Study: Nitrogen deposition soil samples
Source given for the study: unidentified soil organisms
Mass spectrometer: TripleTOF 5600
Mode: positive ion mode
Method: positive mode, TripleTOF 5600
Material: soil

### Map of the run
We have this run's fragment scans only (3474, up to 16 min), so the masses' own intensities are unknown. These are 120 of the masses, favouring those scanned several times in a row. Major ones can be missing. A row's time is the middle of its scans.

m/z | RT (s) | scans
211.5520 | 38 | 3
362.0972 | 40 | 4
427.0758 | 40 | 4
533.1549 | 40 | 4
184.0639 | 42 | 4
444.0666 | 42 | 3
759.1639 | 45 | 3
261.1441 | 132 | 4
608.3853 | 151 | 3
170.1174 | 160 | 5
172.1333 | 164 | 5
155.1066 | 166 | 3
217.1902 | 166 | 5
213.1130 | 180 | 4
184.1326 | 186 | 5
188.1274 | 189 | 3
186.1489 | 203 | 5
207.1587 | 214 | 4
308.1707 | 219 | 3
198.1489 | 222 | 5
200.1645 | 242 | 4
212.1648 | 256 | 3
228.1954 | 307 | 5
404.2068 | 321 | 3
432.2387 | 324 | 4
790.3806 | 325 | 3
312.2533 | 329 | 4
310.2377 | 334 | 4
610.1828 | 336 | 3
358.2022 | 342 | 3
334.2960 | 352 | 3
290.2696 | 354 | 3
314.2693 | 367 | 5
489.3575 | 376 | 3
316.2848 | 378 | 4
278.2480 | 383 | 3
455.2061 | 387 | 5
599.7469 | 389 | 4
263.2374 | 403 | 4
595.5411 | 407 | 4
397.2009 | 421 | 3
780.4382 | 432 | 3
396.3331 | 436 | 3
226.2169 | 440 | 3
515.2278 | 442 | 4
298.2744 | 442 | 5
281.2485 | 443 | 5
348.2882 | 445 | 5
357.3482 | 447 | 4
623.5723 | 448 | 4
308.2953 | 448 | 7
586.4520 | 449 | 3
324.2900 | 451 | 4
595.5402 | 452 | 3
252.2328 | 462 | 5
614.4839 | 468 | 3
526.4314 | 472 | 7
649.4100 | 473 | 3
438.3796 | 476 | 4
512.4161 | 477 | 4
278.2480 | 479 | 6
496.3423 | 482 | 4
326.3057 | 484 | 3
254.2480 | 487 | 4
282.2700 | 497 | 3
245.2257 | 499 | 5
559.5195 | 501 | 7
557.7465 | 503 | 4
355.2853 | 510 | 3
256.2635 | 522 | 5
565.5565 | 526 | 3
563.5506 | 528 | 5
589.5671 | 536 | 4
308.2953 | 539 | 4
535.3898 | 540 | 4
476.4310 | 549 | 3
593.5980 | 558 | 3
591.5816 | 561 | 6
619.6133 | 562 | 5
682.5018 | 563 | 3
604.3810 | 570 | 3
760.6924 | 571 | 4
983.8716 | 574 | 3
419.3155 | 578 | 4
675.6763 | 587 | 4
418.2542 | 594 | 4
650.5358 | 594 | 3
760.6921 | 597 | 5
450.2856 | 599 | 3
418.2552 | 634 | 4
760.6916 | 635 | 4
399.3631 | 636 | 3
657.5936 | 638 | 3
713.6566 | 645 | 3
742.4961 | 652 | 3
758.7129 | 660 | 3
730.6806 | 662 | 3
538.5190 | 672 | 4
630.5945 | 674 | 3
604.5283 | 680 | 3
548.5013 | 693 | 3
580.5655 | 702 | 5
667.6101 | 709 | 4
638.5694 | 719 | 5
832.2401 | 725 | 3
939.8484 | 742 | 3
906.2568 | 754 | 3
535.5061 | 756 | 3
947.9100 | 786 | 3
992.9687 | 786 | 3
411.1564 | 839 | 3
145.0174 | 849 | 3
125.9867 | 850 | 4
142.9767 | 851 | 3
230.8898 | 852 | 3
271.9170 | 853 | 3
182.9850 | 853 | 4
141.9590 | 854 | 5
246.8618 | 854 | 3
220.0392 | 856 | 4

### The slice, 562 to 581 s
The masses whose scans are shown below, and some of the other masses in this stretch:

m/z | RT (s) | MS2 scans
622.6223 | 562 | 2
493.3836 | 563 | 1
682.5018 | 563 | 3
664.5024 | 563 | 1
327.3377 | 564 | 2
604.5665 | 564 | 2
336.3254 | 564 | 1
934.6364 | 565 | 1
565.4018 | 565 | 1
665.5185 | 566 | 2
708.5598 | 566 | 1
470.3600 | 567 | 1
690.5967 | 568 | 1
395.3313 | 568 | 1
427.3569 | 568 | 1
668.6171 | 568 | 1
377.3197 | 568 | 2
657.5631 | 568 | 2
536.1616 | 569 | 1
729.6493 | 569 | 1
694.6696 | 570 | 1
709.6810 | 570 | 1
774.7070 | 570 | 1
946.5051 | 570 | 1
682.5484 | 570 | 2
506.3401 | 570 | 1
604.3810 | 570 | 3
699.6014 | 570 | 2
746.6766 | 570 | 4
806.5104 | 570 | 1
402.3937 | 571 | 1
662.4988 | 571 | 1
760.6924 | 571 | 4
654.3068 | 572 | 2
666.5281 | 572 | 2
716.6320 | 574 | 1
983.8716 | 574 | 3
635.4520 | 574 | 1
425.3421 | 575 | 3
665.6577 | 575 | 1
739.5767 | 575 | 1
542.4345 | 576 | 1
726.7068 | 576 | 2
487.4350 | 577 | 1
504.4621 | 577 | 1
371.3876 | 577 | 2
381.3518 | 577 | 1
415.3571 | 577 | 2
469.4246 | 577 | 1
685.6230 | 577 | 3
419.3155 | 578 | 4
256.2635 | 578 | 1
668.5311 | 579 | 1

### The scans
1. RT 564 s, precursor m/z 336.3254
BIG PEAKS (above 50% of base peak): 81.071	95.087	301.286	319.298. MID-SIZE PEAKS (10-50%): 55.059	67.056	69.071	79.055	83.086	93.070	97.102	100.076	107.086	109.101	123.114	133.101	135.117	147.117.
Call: Tentatively the lipid FA 22:2 amide (C22H41NO, [M+H]+). (p = 0.75).
Annotated peaks:
  319.298 C22H39O+ (NH3 lost)
  147.117 C11H15+
  135.117 C10H15+
  133.101 C10H13+
  109.101 C8H13+
  107.086 C8H11+
  100.076 C5H10NO+
  97.102 C7H13+
  95.087 C7H11+
  93.070 C7H9+
  83.086 C6H11+
  81.071 C6H9+
  79.055 C6H7+

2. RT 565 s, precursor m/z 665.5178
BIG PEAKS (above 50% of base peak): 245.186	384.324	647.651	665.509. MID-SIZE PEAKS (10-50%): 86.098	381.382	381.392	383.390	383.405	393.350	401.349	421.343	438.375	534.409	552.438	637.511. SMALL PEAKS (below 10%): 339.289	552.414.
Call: No confident formula. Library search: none.

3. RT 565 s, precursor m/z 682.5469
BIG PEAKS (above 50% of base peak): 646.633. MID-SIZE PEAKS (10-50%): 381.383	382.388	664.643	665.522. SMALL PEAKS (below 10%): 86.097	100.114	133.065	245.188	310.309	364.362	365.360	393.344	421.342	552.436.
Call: Best ion formula, uncertain: C37H72N5O6+. Another ion of the same compound would help confirm this. Much of the strong signal is not assigned to this ion.

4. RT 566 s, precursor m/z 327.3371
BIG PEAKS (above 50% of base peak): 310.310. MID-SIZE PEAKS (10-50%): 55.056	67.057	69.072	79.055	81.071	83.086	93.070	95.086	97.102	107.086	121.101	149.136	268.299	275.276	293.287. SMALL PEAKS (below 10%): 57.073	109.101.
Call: C20H43N2O+; most likely C20H42N2O as [M+H]+. No structure assigned. (p = 0.87).
Annotated peaks:
  310.310 C20H40NO+ (NH3 lost)
  268.299 C18H38N+ (C2H5NO lost)
  121.101 C9H13+
  109.101 C8H13+
  107.086 C8H11+
  97.102 C7H13+
  95.086 C7H11+
  93.070 C7H9+
  83.086 C6H11+
  81.071 C6H9+
  79.055 C6H7+

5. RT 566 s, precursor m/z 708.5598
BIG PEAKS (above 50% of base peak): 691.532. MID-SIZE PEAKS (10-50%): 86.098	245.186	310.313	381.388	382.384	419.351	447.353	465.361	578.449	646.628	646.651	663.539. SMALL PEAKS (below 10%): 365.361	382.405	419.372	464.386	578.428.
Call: Precursor loses NH3 to 691.532, CH3NO to 663.539. Fragments with one fitting formula: 86.098 C5H12N+. No confident formula. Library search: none.

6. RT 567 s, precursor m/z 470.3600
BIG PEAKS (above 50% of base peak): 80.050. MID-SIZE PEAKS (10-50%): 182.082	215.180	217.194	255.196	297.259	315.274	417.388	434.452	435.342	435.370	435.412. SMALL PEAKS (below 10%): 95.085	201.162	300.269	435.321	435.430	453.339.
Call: Fragments with one fitting formula: 95.085 C7H11+, 80.050 C5H6N+. No confident formula. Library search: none.

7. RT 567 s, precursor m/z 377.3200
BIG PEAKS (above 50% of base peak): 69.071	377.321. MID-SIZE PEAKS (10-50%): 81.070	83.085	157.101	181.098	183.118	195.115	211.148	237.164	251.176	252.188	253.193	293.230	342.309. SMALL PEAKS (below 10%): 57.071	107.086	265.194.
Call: Ion formula C28H41+; adduct and structure open. (p = 0.96).
Annotated peaks:
  377.321 C28H41+ (precursor)
  265.194 C20H25+ (C8H16 lost)
  252.188 C19H24+•
  237.164 C18H21+ (C10H20 lost)
  211.148 C16H19+ (C12H22 lost)
  195.115 C15H15+ (C13H26 lost)
  157.101 C12H13+
  107.086 C8H11+
  83.085 C6H11+
  81.070 C6H9+
  69.071 C5H9+

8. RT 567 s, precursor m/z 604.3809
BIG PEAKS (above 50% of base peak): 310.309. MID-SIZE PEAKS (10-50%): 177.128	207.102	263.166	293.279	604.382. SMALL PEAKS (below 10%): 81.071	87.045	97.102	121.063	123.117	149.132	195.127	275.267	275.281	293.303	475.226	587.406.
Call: Best ion formula, uncertain: C34H54NO8+. (p = 0.88). Class: Benzene and substituted derivatives. This scan alone may not settle the call.
Annotated peaks:
  604.382 C34H54NO8+ (precursor)
  310.309 C20H40NO+
  263.166 C16H23O3+
  207.102 C12H15O3+
  177.128 C12H17O+

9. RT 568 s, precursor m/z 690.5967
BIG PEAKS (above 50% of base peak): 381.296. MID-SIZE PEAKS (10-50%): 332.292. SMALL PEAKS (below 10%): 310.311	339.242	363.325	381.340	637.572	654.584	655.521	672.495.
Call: Best ion formula, uncertain: C41H81NNaO5+. Another ion of the same compound would help confirm this. (p = 0.60).
Annotated peaks:
  381.296 C21H42NaO4+
  332.292 C20H39NNaO+
  310.311 C20H40NO+

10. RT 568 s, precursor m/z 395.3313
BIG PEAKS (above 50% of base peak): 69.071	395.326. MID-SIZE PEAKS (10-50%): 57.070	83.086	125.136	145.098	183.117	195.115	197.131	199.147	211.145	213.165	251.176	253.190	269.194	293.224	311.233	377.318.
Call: C28H43O+; most likely C28H42O as [M+H]+. No structure assigned. (p = 0.74). Class: Steroids and steroid derivatives.
Chance of each structure:
  CC(C)C(C)C=CC(C)C1CC=C2C3=C(CCC21C)C1(C)CCC(O)CC1=CC3 as [M+H]+ (0.34)
  Cerevisterol, CC(C)C(C)C=CC(C)C1CCC2C3=CC(O)C4(O)CC(O)CCC4(C)C3CCC21C as [M+H-2H2O]+ (0.14)
  something else (0.52)
Annotated peaks:
  377.318 C28H41+ (H2O lost)
  293.224 C22H29+ (C6H14O lost)
  213.165 C16H21+ (C12H22O lost)
  199.147 C15H19+ (C13H24O lost)
  197.131 C15H17+ (C13H26O lost)
  195.115 C15H15+
  183.117 C14H15+
  83.086 C6H11+
  69.071 C5H9+
  57.070 C4H9+

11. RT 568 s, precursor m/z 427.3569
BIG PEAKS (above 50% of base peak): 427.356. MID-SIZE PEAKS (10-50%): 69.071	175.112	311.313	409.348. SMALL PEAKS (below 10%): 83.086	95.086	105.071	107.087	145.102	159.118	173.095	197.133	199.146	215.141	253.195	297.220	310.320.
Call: C29H47O2+; most likely C29H46O2 as [M+H]+. No structure assigned. (p = 0.84).
Chance of each structure for C29H46O2 [M+H]+:
  7-Oxostigmasterol, CCC(C=CC(C)C1CCC2C3C(=O)C=C4CC(O)CCC4(C)C3CCC12C)C(C)C (0.31)
  CCC(C=CC(C)C1CCC2C3C=CC4(O)CC(=O)CCC4(C)C3CCC12C)C(C)C (0.06)
  Stigmast-22-ene-3,6-dione, CCC(C=CC(C)C1CCC2C3CC(=O)C4CC(=O)CCC4(C)C3CCC12C)C(C)C (0.05)
  something else (0.58)
Annotated peaks:
  427.356 C29H47O2+ (precursor)
  409.348 C29H45O+ (H2O lost)
  297.220 C21H29O+ (C8H18O lost)
  253.195 C19H25+ (C10H22O2 lost)
  197.133 C15H17+
  175.112 C12H15O+
  173.095 C12H13O+
  145.102 C11H13+
  107.087 C8H11+
  105.071 C8H9+
  95.086 C7H11+
  83.086 C6H11+
  69.071 C5H9+

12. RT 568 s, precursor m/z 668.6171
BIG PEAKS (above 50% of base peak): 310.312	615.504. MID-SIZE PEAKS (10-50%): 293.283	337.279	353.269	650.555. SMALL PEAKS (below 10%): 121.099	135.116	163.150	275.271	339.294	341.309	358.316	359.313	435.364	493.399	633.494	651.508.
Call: Ion formula C41H82NO5+; adduct and structure open. (p = 0.98).
Annotated peaks:
  359.313 C21H43O4+
  353.269 C21H37O4+
  310.312 C20H40NO+
  293.283 C20H37O+
  275.271 C20H35+
  135.116 C10H15+

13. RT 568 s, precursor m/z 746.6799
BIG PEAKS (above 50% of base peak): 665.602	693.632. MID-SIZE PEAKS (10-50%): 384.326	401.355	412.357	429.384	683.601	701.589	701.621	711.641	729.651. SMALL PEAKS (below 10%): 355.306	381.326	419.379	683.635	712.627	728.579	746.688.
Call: Best ion formula, uncertain: C46H88N3O4+. Another ion of the same compound would help confirm this. (p = 0.56).
Annotated peaks:
  729.651 C46H85N2O4+ (NH3 lost)
  711.641 C46H83N2O3+ (H2O + NH3 lost)
  701.621 C44H81N2O4+ (C2H7N lost)
  693.632 C46H81N2O2+ (2 H2O + NH3 lost)
  665.602 C44H77N2O2+
  429.384 C28H49N2O+
  401.355 C26H45N2O+
  384.326 C26H42NO+

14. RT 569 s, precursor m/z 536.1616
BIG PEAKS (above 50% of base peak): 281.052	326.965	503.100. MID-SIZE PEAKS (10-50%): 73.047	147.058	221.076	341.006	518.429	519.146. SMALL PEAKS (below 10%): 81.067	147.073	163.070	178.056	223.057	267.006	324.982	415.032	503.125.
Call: Likely siloxane background ion. This scan alone may not settle the call. (p = 0.79)

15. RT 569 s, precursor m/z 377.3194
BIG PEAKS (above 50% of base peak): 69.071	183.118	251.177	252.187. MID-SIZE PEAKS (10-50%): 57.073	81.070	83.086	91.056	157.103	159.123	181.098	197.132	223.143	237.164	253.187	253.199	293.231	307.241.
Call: Appears at about the same time as scan 10, and the two masses fit one molecule, C28H42O, as [M+H]+ there and [M+H-H2O]+ here. Going by this scan only: Fragments with one fitting formula: 159.123 C6H15N4O+, 83.086 C6H11+, 81.070 C6H9+. No confident formula. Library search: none.

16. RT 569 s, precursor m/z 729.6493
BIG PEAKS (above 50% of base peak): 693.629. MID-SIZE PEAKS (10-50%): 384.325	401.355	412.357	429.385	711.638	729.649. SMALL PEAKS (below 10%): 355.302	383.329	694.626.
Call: C46H85N2O4+; most likely C46H84N2O4 as [M+H]+. No structure assigned. (p = 0.72).
Annotated peaks:
  729.649 C46H85N2O4+ (precursor)
  711.638 C46H83N2O3+ (H2O lost)
  693.629 C46H81N2O2+ (2 H2O lost)
  429.385 C28H49N2O+
  412.357 C28H46NO+
  401.355 C26H45N2O+
  384.325 C26H42NO+

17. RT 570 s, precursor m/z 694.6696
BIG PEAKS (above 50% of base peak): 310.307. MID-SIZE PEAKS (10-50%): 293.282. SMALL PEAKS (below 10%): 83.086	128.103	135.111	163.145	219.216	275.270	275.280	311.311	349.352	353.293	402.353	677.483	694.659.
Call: Best ion formula, uncertain: C44H88NO4+. This scan alone may not settle the call. Much of the strong signal is not assigned to this ion.

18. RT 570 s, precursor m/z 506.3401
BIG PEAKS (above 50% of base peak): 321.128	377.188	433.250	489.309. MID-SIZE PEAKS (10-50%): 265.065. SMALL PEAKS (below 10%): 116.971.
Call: [M+NH4]+ of C29H45O4P; best candidate, uncertain: bis(2,4-ditert-butylphenyl) methyl phosphate, COP(=O)(Oc1ccc(C(C)(C)C)cc1C(C)(C)C)Oc1ccc(C(C)(C)C)cc1C(C)(C)C.

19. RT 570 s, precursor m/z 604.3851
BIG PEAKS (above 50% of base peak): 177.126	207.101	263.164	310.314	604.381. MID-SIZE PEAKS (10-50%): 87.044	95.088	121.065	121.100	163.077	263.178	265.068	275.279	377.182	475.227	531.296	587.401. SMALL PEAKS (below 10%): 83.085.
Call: [M+NH4]+ of C34H50O8: Cc1cc(CCC(=O)OCCOCCOCCOC(=O)CCc2cc(C)c(O)c(C(C)(C)C)c2)cc(C(C)(C)C)c1O, or an isomer much like it. (p = 0.92). Class: Benzene and substituted derivatives.
Chance of each structure for C34H50O8 [M+NH4]+:
  Cc1cc(CCC(=O)OCCOCCOCCOC(=O)CCc2cc(C)c(O)c(C(C)(C)C)c2)cc(C(C)(C)C)c1O (0.38)
  Cc1cc(O)c(C(C)(C)C)cc1CCC(=O)OCCOCCOCCOC(=O)CCc1cc(C(C)(C)C)c(O)cc1C (0.05)
  something else (0.57)
Annotated peaks:
  604.381 C34H54NO8+ (precursor)
  531.296 C30H43O8+ (C4H11N lost)
  377.182 C20H27NO6+•
  263.178 C20H23+
  263.164 C16H23O3+
  207.101 C12H15O3+
  121.100 C9H13+
  121.065 C8H9O+
  87.044 C4H7O2+
  83.085 C6H11+

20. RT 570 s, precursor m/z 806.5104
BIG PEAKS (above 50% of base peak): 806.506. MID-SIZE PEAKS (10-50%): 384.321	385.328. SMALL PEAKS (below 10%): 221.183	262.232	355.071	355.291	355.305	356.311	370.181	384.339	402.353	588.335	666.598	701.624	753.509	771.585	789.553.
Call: [M+Na]+ of C48H69N3O6; best candidate, uncertain: Irganox 3114, CC(C)(C)c1cc(Cn2c(=O)n(Cc3cc(C(C)(C)C)c(O)c(C(C)(C)C)c3)c(=O)n(Cc3cc(C(C)(C)C)c(O)c(C(C)(C)C)c3)c2=O)cc(C(C)(C)C)c1O. Another ion of the same compound would help confirm this. (p = 0.54).
Annotated peaks:
  806.506 C48H69N3NaO6+ (precursor)
  588.335 C36H46NO6+
  384.339 C25H42N3+
  370.181 C25H24NO2+
  355.291 C18H40N2NaO3+

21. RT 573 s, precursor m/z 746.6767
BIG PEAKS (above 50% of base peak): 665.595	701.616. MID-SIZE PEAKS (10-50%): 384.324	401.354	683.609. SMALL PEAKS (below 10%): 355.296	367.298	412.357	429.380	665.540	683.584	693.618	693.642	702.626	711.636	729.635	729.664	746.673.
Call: Best ion formula, uncertain: C46H88N3O4+. Another ion of the same compound would help confirm this. (p = 0.68).
Annotated peaks:
  746.673 C46H88N3O4+ (precursor)
  701.616 C44H81N2O4+ (C2H7N lost)
  683.609 C44H79N2O3+
  665.595 C44H77N2O2+
  401.354 C26H45N2O+

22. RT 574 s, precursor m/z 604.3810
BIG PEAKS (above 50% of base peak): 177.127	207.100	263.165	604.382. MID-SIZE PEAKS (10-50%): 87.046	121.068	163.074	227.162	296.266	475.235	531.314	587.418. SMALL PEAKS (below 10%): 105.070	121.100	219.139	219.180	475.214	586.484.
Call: [M+NH4]+ of C34H50O8: Cc1cc(CCC(=O)OCCOCCOCCOC(=O)CCc2cc(C)c(O)c(C(C)(C)C)c2)cc(C(C)(C)C)c1O, or an isomer much like it. (p = 0.92). Class: Benzene and substituted derivatives.
Chance of each structure for C34H50O8 [M+NH4]+:
  Cc1cc(CCC(=O)OCCOCCOCCOC(=O)CCc2cc(C)c(O)c(C(C)(C)C)c2)cc(C(C)(C)C)c1O (0.39)
  Cc1cc(O)c(C(C)(C)C)cc1CCC(=O)OCCOCCOCCOC(=O)CCc1cc(C(C)(C)C)c(O)cc1C (0.05)
  something else (0.56)
Annotated peaks:
  604.382 C34H54NO8+ (precursor)
  475.235 C26H35O8+ (C8H19N lost)
  263.165 C16H23O3+
  219.139 C14H19O2+
  177.127 C12H17O+
  163.074 C10H11O2+
  121.100 C9H13+

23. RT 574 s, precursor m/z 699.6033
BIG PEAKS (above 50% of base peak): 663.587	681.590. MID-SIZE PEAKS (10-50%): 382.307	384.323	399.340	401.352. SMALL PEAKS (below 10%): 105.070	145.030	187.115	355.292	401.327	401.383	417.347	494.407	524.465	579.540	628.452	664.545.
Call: Precursor loses H2O to 681.590. Formula candidates: C44H79N2O4+ 0.33. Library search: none.

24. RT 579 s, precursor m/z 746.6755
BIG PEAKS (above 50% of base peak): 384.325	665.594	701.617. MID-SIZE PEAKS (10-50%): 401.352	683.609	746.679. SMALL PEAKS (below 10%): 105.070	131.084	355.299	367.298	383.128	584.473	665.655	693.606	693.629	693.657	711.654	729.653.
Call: Precursor loses C2H7N to 701.617. Formula candidates: C46H88N3O4+ 0.35. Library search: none.

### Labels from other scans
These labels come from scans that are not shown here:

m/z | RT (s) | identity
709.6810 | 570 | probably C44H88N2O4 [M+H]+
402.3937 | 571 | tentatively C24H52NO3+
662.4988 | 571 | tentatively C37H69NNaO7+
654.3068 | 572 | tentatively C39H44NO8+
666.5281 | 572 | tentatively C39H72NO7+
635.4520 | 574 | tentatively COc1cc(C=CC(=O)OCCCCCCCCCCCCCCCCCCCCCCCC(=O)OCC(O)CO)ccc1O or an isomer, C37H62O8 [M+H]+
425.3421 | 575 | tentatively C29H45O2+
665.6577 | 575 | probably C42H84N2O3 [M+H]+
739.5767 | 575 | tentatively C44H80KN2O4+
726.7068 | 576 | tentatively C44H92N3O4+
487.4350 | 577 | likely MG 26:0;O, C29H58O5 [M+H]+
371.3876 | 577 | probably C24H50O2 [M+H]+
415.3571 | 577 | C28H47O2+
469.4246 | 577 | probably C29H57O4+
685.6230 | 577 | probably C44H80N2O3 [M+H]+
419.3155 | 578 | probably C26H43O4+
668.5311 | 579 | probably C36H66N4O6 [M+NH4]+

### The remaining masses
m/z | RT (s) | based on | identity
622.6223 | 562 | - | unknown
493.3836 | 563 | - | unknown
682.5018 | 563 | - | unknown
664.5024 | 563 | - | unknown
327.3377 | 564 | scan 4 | probably C20H42N2O [M+H]+
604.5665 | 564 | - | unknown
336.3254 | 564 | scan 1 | tentatively FA 22:2 amide, C22H41NO [M+H]+, usually a lab contaminant
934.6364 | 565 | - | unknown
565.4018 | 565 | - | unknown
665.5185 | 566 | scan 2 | unknown
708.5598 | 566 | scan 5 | unknown
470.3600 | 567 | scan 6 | unknown
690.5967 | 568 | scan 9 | tentatively C41H81NNaO5+
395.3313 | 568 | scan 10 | probably C28H42O [M+H]+
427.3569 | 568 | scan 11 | probably C29H46O2 [M+H]+
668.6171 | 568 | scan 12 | C41H82NO5+
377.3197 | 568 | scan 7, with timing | probably [M+H-H2O]+ of the molecule that gives 395.3313 (C28H42O)
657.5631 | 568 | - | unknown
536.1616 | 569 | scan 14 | probably a siloxane background ion
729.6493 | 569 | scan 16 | probably C46H84N2O4 [M+H]+
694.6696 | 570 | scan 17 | tentatively C44H88NO4+ (the spectrum may be mixed)
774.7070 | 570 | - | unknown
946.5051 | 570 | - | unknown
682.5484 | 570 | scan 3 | tentatively C37H72N5O6+ (the spectrum may be mixed)
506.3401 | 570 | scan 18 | tentatively bis(2,4-ditert-butylphenyl) methyl phosphate, C29H45O4P [M+NH4]+, usually a lab contaminant
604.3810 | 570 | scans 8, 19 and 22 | Cc1cc(CCC(=O)OCCOCCOCCOC(=O)CCc2cc(C)c(O)c(C(C)(C)C)c2)cc(C(C)(C)C)c1O or an isomer, C34H50O8 [M+NH4]+, usually a lab contaminant
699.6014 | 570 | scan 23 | unknown
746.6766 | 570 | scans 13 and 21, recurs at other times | tentatively C46H88N3O4+ (perhaps background, or a peak's tail)
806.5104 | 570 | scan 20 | tentatively Irganox 3114, C48H69N3O6 [M+Na]+, usually a lab contaminant
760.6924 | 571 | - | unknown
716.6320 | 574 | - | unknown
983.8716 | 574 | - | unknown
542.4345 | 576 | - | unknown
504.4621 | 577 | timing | probably [M+NH4]+ of the molecule that gives 487.4350 (likely MG 26:0;O)
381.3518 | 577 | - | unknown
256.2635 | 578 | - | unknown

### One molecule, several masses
- At 568 s, 2 masses probably come from one molecule, C28H42O: 395.3313 [M+H]+ and 377.3197 [M+H-H2O]+.
- At 577 s, 2 masses probably come from one molecule, likely MG 26:0;O (C29H58O5): 487.4350 [M+H]+ and 504.4621 [M+NH4]+.